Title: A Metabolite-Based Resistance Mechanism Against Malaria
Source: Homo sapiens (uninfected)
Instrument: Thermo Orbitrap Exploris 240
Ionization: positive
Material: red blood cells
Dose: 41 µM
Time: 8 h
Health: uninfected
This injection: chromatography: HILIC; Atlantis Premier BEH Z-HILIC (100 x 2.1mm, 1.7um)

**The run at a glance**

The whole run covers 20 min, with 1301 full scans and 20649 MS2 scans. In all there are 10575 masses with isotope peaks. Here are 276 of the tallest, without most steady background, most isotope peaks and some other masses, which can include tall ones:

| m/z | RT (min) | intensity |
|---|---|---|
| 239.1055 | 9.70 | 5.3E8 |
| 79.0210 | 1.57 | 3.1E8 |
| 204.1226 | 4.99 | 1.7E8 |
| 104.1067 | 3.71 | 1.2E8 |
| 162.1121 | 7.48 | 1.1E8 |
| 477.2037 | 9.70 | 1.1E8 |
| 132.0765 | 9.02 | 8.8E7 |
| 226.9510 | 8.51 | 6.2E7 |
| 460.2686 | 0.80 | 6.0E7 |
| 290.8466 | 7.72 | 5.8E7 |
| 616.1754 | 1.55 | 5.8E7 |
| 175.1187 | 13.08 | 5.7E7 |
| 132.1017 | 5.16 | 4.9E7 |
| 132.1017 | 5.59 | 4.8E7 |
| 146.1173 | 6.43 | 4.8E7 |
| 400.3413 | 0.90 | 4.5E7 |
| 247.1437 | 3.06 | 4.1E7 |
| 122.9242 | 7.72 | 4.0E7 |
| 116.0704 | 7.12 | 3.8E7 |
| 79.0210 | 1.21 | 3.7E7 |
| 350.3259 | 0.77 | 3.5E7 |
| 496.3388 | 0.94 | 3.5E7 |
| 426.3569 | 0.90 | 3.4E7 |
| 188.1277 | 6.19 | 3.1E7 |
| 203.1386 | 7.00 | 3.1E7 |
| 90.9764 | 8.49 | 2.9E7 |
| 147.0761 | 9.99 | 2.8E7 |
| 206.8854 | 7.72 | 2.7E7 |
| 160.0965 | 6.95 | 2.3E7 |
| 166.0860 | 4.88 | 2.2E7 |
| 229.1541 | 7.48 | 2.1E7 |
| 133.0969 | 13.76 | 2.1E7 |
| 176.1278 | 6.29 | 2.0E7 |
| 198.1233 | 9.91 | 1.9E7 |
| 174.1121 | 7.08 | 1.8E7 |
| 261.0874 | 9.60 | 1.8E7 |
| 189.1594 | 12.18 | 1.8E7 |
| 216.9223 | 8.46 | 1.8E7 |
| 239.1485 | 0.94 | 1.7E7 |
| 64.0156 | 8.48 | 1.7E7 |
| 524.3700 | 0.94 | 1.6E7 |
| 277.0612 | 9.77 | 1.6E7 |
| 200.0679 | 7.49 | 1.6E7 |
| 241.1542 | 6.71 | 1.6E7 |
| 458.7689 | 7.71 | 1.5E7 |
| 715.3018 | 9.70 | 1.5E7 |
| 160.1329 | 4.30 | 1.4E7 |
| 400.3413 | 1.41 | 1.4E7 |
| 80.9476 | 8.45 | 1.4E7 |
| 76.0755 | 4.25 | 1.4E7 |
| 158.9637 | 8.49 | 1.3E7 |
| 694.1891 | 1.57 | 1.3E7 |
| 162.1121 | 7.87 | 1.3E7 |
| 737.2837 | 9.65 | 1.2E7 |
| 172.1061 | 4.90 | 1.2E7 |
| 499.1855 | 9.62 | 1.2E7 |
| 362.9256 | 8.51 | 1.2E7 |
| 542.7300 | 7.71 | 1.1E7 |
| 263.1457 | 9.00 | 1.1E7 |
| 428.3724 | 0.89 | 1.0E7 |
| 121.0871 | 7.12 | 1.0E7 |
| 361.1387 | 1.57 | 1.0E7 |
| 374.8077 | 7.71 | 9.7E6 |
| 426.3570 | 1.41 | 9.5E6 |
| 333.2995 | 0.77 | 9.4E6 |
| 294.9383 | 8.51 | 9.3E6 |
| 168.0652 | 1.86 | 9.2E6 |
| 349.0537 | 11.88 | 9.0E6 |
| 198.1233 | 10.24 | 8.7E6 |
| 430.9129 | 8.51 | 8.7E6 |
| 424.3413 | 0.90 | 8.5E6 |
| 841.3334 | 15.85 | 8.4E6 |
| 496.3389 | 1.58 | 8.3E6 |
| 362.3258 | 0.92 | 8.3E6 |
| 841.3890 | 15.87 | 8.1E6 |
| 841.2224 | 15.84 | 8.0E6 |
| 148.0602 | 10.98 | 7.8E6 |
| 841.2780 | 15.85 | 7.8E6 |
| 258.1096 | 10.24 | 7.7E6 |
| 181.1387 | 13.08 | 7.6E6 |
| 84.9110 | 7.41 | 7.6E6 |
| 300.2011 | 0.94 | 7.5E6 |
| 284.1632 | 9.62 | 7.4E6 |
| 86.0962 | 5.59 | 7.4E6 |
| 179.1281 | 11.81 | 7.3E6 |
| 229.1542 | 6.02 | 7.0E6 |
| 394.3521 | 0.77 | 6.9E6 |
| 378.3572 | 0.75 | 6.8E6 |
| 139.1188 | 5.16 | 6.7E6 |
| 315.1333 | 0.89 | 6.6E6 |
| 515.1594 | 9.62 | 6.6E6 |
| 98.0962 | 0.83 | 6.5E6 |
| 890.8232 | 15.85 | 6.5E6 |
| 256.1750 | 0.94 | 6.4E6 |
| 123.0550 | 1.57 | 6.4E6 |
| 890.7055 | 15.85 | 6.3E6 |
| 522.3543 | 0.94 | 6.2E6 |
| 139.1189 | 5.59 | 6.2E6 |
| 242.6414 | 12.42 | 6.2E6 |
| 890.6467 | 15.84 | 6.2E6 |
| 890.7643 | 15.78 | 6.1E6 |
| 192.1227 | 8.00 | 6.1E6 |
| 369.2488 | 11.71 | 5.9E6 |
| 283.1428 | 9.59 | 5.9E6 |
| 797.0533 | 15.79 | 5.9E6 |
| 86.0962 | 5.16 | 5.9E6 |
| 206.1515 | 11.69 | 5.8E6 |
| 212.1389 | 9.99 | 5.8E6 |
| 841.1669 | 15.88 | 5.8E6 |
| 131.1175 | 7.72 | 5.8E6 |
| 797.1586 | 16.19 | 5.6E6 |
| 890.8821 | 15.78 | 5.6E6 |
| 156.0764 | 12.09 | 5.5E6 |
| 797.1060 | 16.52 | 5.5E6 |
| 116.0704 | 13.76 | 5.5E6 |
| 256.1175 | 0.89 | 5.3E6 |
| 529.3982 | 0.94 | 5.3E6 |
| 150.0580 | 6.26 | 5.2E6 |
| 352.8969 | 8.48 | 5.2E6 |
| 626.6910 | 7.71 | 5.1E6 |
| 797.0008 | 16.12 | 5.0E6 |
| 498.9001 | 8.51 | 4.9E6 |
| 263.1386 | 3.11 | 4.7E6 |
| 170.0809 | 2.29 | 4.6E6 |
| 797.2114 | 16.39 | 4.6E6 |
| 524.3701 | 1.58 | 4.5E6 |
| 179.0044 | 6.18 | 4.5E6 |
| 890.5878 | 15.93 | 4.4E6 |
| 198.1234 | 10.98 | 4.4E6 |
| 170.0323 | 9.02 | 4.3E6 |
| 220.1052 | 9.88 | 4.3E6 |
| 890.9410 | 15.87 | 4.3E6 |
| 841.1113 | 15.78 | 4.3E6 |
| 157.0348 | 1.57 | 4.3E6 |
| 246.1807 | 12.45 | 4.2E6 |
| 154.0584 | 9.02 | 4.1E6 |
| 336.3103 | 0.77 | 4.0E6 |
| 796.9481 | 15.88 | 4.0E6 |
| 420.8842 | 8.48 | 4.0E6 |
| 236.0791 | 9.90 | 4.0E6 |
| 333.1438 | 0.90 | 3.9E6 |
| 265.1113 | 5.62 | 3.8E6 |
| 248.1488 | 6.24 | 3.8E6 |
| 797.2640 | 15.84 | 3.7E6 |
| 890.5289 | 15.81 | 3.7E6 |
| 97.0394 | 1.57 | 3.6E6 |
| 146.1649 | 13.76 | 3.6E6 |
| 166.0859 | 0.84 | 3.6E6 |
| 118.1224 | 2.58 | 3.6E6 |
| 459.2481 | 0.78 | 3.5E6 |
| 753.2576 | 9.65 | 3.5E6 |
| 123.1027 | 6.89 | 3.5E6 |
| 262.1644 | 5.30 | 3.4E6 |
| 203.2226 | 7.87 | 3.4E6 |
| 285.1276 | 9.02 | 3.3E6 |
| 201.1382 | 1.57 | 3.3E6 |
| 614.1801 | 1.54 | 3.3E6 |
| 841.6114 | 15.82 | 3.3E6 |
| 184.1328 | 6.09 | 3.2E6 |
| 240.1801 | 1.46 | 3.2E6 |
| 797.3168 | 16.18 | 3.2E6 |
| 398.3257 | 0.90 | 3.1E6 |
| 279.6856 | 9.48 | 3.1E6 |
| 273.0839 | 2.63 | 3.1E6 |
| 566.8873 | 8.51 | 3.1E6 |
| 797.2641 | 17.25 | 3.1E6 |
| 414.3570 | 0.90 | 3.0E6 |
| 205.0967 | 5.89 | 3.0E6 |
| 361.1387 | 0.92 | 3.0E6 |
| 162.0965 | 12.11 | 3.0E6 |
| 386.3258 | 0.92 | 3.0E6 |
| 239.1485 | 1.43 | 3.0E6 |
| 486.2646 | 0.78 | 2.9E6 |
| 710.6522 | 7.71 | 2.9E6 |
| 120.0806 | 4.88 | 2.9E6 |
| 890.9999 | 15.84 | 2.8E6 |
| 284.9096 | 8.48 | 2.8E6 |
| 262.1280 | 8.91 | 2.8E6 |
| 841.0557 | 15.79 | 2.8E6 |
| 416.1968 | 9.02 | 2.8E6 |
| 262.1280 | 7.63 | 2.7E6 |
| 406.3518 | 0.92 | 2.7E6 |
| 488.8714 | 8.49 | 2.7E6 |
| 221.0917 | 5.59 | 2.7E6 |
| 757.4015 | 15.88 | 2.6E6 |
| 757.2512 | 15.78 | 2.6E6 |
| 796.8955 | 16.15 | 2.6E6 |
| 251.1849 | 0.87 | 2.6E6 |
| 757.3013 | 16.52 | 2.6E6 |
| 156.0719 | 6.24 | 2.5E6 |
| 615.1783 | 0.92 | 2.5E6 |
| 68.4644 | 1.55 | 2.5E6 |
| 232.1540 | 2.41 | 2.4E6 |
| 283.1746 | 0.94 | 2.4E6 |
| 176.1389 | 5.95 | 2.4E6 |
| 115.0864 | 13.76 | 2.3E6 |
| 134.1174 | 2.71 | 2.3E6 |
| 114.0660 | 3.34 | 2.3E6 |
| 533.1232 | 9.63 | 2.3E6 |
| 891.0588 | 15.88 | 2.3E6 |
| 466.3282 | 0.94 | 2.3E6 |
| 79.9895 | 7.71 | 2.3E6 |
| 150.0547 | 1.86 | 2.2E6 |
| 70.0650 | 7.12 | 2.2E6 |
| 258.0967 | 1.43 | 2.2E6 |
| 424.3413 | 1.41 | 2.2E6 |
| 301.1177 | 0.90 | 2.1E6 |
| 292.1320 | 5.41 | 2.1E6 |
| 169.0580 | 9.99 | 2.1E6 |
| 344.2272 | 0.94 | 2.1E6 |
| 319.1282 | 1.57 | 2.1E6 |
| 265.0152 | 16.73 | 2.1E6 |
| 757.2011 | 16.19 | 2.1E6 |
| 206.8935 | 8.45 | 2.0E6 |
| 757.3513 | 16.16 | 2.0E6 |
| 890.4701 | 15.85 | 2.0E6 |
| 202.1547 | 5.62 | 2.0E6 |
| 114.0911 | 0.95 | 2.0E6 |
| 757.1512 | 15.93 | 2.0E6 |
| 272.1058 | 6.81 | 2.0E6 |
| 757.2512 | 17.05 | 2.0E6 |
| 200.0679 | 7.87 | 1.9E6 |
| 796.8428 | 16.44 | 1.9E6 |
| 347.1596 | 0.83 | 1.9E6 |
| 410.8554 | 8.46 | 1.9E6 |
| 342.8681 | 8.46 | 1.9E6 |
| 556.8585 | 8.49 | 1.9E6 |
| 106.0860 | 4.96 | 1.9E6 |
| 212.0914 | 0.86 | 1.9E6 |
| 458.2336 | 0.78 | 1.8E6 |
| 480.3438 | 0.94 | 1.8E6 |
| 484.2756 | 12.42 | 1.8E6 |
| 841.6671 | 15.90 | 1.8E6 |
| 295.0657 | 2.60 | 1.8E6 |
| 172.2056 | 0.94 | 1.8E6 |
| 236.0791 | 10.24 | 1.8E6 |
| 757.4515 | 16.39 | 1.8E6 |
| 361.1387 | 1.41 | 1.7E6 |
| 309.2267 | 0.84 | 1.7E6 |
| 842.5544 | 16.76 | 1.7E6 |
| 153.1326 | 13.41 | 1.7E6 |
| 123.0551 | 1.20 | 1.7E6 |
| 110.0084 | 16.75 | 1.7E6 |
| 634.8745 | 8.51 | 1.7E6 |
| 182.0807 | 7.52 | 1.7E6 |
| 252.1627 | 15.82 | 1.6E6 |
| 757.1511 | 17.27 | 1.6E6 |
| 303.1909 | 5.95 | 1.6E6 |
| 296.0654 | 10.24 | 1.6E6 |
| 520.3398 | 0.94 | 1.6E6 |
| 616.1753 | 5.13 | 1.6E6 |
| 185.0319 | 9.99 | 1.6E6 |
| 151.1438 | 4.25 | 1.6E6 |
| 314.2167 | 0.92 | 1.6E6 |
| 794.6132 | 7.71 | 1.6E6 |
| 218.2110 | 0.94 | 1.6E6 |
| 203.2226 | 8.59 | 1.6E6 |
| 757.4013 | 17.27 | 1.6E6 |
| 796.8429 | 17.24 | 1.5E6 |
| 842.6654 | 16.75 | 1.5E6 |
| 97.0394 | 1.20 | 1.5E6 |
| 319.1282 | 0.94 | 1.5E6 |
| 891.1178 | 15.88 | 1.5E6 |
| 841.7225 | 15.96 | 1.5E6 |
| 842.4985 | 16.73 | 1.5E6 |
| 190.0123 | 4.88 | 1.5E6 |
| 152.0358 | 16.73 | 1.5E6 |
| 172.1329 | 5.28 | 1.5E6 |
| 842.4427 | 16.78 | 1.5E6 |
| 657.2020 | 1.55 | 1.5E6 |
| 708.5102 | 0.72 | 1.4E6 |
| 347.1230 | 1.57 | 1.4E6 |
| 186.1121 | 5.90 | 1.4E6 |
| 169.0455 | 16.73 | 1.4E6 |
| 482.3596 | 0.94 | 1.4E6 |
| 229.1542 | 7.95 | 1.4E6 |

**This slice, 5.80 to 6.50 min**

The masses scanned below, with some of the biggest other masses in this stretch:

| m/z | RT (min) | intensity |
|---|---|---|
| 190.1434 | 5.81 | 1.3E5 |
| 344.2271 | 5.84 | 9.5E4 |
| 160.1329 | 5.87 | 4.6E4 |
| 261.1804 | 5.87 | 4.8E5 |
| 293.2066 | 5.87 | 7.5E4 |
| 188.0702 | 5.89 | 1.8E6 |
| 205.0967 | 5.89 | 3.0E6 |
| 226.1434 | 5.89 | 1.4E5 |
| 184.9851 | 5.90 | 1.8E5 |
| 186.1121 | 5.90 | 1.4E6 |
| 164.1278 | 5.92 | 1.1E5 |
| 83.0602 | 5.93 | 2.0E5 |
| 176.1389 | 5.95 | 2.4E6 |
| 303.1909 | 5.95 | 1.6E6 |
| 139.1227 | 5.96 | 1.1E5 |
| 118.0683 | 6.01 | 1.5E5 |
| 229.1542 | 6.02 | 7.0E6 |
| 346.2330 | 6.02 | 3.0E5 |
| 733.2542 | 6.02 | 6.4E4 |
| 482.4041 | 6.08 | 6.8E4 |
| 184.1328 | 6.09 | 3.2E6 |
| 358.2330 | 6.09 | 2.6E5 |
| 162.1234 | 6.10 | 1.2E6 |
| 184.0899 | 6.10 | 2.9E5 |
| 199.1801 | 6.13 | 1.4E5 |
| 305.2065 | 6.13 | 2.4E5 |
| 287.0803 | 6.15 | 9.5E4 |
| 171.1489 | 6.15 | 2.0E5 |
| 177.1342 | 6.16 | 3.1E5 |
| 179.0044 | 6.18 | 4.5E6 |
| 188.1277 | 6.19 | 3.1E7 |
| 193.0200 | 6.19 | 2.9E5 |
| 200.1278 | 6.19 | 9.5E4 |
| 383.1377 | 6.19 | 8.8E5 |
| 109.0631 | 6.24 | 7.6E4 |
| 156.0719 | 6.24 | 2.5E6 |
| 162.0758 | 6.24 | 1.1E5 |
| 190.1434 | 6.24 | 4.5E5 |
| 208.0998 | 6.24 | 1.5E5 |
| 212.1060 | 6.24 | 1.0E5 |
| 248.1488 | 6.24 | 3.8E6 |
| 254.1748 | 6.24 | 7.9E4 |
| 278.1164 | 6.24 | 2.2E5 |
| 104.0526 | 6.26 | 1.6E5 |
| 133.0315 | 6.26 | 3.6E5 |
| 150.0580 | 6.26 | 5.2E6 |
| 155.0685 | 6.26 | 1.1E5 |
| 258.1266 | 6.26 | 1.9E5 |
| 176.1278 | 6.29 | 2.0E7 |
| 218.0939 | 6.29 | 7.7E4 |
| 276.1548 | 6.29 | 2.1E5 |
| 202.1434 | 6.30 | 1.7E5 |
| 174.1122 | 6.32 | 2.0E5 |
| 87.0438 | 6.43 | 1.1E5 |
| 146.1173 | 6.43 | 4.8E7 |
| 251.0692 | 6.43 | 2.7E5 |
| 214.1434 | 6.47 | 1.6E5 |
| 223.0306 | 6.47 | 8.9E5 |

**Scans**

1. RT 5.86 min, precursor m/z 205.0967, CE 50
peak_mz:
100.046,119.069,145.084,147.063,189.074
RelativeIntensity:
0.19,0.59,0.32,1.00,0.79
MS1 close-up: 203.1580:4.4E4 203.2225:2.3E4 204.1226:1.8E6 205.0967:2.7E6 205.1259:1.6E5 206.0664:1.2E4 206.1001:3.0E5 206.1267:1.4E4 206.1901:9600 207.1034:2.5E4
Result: Ion formula probably C11H13N2O2+. Some main peaks are unassigned, so the spectrum may be mixed.

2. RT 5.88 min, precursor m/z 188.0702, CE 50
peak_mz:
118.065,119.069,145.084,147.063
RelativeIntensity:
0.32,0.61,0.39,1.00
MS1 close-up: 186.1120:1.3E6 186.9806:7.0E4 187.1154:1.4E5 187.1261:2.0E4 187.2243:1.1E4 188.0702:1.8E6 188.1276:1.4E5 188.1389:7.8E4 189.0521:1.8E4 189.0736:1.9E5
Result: Likely siloxane background ion.

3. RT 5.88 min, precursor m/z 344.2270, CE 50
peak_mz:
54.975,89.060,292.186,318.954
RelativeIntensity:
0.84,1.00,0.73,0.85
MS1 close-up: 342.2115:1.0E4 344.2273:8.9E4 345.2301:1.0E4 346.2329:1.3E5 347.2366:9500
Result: Likely heptaethylene glycol, OCCOCCOCCOCCOCCOCCOCCO (C14H30O8, [M+NH4]+).

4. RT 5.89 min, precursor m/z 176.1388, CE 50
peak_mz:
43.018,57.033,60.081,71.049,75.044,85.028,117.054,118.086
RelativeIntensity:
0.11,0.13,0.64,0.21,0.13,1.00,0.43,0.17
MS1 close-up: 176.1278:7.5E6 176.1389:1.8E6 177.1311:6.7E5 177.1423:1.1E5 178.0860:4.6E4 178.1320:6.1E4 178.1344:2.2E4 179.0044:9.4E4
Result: Ion formula probably C7H18N3O2+. The spectrum may be mixed.
Ranked candidates for C7H18N3O2 [M]+:
- C[N+](C)(C)CC(O)CC(=O)NN (in silico) (0.14)
- other (0.86)

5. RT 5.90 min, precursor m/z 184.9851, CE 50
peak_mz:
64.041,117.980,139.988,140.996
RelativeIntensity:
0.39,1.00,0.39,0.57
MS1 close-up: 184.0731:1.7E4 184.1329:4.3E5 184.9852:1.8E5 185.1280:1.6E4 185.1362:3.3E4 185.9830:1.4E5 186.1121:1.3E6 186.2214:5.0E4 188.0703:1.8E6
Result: Likely inorganic or metal-containing ion. A better scan would help confirm this.

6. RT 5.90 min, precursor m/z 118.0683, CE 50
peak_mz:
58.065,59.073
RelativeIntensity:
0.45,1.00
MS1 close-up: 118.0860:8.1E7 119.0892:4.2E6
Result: Ion formula probably C5H12NS+. The spectrum may be mixed.

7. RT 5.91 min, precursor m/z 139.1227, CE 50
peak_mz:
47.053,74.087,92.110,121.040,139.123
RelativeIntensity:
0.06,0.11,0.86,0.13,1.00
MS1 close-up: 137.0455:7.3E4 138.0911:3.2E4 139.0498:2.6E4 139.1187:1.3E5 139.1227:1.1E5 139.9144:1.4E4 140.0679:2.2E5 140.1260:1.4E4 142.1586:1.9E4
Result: Ion formula C8H15N2+; adduct and structure open. A better scan would help confirm this. Some main peaks are unassigned, so the spectrum may be mixed. The spectrum may be mixed.

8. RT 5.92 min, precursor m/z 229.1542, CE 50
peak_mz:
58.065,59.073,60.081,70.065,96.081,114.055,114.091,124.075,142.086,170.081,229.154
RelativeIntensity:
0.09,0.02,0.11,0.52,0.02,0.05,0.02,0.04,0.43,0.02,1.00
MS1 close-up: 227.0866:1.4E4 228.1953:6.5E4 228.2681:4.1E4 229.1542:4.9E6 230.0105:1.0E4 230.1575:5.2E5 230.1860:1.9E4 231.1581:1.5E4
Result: [M]+ of C11H21N2O3; a weak lead is Tmap, CC(C(=O)N1CCCC1C(=O)[O-])[N+](C)(C)C or something close to it.
Ranked candidates for C11H20N2O3 [M]+:
- Tmap, CC(C(=O)N1CCCC1C(=O)[O-])[N+](C)(C)C (0.41)
- other (0.59)

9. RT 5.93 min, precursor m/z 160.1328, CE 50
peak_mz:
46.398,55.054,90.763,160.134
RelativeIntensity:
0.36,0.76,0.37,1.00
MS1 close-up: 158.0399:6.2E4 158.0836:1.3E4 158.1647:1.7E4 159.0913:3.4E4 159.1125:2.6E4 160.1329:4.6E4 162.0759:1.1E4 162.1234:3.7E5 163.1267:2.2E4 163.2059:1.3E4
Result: Ion formula C8H18NO2+; adduct and structure open. A better scan would help confirm this.

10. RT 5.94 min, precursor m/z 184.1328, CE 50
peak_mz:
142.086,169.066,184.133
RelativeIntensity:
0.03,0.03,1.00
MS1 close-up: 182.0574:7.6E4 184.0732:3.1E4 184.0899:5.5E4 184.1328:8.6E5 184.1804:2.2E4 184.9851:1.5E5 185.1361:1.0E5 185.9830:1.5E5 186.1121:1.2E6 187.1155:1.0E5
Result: Precursor loses C3H6 to 142.086. Ion formula probably C10H18NO2+.

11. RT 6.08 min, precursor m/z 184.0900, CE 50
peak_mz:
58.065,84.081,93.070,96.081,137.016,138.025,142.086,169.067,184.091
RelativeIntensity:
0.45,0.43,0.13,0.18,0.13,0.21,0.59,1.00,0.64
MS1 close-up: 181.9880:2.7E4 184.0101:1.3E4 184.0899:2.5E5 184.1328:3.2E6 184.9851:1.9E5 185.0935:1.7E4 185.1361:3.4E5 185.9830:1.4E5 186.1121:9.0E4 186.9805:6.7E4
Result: Ion formula C8H14N3S+; adduct and structure open.

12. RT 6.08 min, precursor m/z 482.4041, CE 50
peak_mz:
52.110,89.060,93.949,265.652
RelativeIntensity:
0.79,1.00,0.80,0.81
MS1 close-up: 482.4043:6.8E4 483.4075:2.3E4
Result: Ion formula probably C25H56NO7+. A better scan would help confirm this. Some main peaks are unassigned, so the spectrum may be mixed.

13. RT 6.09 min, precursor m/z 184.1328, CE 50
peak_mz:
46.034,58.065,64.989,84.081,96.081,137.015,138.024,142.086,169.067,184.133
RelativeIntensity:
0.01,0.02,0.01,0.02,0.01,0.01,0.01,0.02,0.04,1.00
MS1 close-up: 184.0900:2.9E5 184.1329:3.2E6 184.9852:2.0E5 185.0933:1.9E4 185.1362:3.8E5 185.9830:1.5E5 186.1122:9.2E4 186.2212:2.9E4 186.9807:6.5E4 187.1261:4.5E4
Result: Precursor loses C3H6 to 142.086. Ion formula C10H18NO2+; adduct and structure open.

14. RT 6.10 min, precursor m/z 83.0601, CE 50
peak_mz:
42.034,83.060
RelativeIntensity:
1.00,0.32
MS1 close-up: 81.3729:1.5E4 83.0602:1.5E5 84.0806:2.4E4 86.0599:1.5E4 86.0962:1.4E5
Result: Ion formula C4H7N2+; adduct and structure open. A better scan would help confirm this.

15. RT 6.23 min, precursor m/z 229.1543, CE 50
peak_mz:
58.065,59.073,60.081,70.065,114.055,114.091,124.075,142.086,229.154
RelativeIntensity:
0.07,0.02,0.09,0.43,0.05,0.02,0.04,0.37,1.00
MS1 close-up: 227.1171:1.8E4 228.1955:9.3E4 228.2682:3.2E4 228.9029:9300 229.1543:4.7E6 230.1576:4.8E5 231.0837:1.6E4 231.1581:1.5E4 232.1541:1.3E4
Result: [M]+ of C11H21N2O3; best candidate, uncertain: Tmap, CC(C(=O)N1CCCC1C(=O)[O-])[N+](C)(C)C. Likely class: Carboxylic acids and derivatives.
Ranked candidates for C11H20N2O3 [M]+:
- Tmap, CC(C(=O)N1CCCC1C(=O)[O-])[N+](C)(C)C (0.70)
- other (0.30)

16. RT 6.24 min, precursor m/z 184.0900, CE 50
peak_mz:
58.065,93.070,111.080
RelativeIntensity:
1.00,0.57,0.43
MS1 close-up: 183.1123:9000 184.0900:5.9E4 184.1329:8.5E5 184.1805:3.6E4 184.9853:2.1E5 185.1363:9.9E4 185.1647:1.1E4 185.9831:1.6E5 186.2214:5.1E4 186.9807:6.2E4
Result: Ion formula probably C8H14N3S+. The spectrum may be mixed.

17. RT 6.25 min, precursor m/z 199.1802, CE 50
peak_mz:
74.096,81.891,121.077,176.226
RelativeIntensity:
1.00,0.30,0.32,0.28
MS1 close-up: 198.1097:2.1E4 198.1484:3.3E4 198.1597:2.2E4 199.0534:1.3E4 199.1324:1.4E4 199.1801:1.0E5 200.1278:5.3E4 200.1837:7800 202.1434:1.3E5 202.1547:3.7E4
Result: Likely formula C11H22N2O ([M+H]+, ion C11H23N2O+). Likely class: Organic carbonic acids and derivatives. A better scan would help confirm this.
Ranked candidates for C11H22N2O [M+H]+:
- 3-cyclohexyl-1,1-diethylurea, CCN(CC)C(=O)NC1CCCCC1 (0.34)
- other (0.66)

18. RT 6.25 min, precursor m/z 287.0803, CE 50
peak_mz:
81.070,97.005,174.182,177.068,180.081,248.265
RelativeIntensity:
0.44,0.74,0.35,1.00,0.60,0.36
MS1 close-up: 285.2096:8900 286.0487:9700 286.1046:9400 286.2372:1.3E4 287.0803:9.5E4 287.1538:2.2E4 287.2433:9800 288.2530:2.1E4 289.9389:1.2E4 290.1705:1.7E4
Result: Likely formula C9H20O6P2 ([M+H]+, ion C9H21O6P2+).
Ranked candidates for C9H20O6P2 [M+H]+:
- CCC1(COP(C)(=O)OC)COP(C)(=O)OC1 (0.39)
- other (0.61)

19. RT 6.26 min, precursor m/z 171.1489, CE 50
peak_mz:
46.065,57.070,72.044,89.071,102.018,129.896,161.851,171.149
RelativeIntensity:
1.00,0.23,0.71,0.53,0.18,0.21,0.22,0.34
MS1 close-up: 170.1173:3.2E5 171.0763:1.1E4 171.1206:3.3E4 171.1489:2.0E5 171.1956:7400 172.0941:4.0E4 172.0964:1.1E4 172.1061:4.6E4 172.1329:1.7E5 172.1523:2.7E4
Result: Likely 3-Cyclohexyl-1,1-dimethylurea, CN(C)C(=O)NC1CCCCC1 (C9H18N2O, [M+H]+).
Ranked candidates for C9H18N2O [M+H]+:
- 3-Cyclohexyl-1,1-dimethylurea, CN(C)C(=O)NC1CCCCC1 (0.87)
- other (0.13)

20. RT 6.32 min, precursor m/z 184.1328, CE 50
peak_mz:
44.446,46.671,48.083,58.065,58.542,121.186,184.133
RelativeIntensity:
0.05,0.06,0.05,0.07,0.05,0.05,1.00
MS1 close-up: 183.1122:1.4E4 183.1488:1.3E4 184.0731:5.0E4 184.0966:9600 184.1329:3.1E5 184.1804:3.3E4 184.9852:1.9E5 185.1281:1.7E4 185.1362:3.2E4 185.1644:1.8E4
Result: Ion formula C10H18NO2+; adduct and structure open. A better scan would help confirm this.

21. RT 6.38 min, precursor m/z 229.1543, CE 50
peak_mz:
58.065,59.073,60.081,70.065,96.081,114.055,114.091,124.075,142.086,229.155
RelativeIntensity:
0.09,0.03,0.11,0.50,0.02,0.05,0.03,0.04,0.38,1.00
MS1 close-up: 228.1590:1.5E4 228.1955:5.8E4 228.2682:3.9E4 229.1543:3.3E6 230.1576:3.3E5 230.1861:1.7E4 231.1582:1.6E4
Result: [M]+ of C11H21N2O3; best candidate, uncertain: Tmap, CC(C(=O)N1CCCC1C(=O)[O-])[N+](C)(C)C. Likely class: Carboxylic acids and derivatives.
Ranked candidates for C11H20N2O3 [M]+:
- Tmap, CC(C(=O)N1CCCC1C(=O)[O-])[N+](C)(C)C (0.70)
- other (0.30)

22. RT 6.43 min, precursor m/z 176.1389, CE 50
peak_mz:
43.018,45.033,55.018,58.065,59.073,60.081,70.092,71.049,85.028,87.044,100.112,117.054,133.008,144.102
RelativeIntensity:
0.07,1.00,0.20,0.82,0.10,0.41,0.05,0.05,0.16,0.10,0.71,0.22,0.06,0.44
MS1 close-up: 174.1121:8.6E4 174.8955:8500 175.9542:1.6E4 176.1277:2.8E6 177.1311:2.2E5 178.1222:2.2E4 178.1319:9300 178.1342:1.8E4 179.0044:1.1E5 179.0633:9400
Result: Low-mass fragments fit 144.102 C7H14NO2+, 100.112 C6H14N+, 60.081 C3H10N+, 58.065 C3H8N+, 45.033 C2H5O+. Ranked ion formulas (unconfirmed): C7H18N3O2+, score 0.74. The first would be C7H17N3O2 as [M+H]+. The spectrum may be mixed.

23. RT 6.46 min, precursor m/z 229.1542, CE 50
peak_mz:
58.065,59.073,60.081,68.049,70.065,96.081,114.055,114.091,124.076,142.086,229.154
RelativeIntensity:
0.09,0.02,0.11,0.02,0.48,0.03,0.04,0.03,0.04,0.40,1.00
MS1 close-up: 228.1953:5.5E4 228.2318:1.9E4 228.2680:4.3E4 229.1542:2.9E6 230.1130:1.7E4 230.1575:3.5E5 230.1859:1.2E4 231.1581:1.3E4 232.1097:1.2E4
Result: [M]+ of C11H21N2O3; best candidate, uncertain: Tmap, CC(C(=O)N1CCCC1C(=O)[O-])[N+](C)(C)C. Likely class: Carboxylic acids and derivatives.
Ranked candidates for C11H20N2O3 [M]+:
- Tmap, CC(C(=O)N1CCCC1C(=O)[O-])[N+](C)(C)C (0.70)
- other (0.30)

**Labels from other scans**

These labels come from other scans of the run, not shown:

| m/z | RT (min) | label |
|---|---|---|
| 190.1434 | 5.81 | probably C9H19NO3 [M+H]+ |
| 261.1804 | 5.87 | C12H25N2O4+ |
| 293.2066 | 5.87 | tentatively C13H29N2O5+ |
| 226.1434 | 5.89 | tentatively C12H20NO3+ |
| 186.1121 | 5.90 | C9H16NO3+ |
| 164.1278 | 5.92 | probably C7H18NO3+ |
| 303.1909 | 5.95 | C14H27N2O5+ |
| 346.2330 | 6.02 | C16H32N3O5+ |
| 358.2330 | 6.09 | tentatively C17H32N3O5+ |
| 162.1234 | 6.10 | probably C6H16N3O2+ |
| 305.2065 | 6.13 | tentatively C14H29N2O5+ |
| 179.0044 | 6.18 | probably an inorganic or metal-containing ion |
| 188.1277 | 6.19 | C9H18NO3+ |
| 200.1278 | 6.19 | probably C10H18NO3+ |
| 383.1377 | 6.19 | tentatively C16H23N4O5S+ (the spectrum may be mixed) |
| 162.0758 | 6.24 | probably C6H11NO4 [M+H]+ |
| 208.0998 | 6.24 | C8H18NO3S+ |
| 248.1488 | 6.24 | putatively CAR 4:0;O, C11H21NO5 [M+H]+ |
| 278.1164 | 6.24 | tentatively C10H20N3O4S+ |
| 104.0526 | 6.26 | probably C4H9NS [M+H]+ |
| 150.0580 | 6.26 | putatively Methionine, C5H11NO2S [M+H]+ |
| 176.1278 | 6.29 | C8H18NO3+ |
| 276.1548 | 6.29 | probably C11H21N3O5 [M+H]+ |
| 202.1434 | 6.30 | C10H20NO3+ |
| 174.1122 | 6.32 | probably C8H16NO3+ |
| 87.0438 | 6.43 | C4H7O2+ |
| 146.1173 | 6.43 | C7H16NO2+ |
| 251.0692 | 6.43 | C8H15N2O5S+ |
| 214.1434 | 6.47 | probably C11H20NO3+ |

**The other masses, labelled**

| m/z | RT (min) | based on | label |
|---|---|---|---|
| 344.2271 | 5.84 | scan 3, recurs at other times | likely heptaethylene glycol, C14H30O8 [M+NH4]+, usually a lab contaminant (perhaps background, or a peak's tail) |
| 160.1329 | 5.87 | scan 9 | probably C8H18NO2+ |
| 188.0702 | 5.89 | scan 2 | probably a siloxane background ion |
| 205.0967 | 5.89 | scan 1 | tentatively C11H13N2O2+ (the spectrum may be mixed) |
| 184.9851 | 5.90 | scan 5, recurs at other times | probably an inorganic or metal-containing ion (perhaps background, or a peak's tail) |
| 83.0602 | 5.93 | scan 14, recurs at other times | probably C4H7N2+ (perhaps background, or a peak's tail) |
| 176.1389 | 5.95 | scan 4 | tentatively C7H18N3O2+ (the spectrum may be mixed) |
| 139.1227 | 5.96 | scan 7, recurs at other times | probably C8H15N2+ (the spectrum may be mixed) (perhaps background, or a peak's tail) |
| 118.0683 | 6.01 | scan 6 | tentatively C5H12NS+ (the spectrum may be mixed) |
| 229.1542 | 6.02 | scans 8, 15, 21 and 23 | tentatively Tmap or an isomer, C11H21N2O3 [M]+ |
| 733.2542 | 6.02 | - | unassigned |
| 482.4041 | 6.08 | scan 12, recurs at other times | tentatively C25H56NO7+ (the spectrum may be mixed) (perhaps background, or a peak's tail) |
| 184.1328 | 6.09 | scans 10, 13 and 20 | tentatively C10H18NO2+ |
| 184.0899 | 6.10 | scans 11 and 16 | C8H14N3S+ |
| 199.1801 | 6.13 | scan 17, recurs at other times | probably C11H22N2O [M+H]+ (perhaps background, or a peak's tail) |
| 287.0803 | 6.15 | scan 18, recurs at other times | probably C9H20O6P2 [M+H]+ (perhaps background, or a peak's tail) |
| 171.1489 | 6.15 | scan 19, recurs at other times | likely 3-Cyclohexyl-1,1-dimethylurea, C9H18N2O [M+H]+ (perhaps background, or a peak's tail) |
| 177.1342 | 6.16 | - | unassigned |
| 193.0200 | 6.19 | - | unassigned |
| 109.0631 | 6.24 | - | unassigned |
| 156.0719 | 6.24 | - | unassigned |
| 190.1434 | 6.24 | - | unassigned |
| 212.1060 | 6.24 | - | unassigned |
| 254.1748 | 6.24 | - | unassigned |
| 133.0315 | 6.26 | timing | probably [M+H-NH3]+ of the molecule that gives 150.0580 (putatively Methionine) |
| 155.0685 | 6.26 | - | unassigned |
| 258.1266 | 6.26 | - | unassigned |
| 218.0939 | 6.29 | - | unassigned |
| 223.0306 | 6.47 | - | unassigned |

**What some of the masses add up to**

- At 6.26 min, 2 masses probably come from one molecule, putatively Methionine (C5H11NO2S): 150.0580 [M+H]+ and 133.0315 [M+H-NH3]+.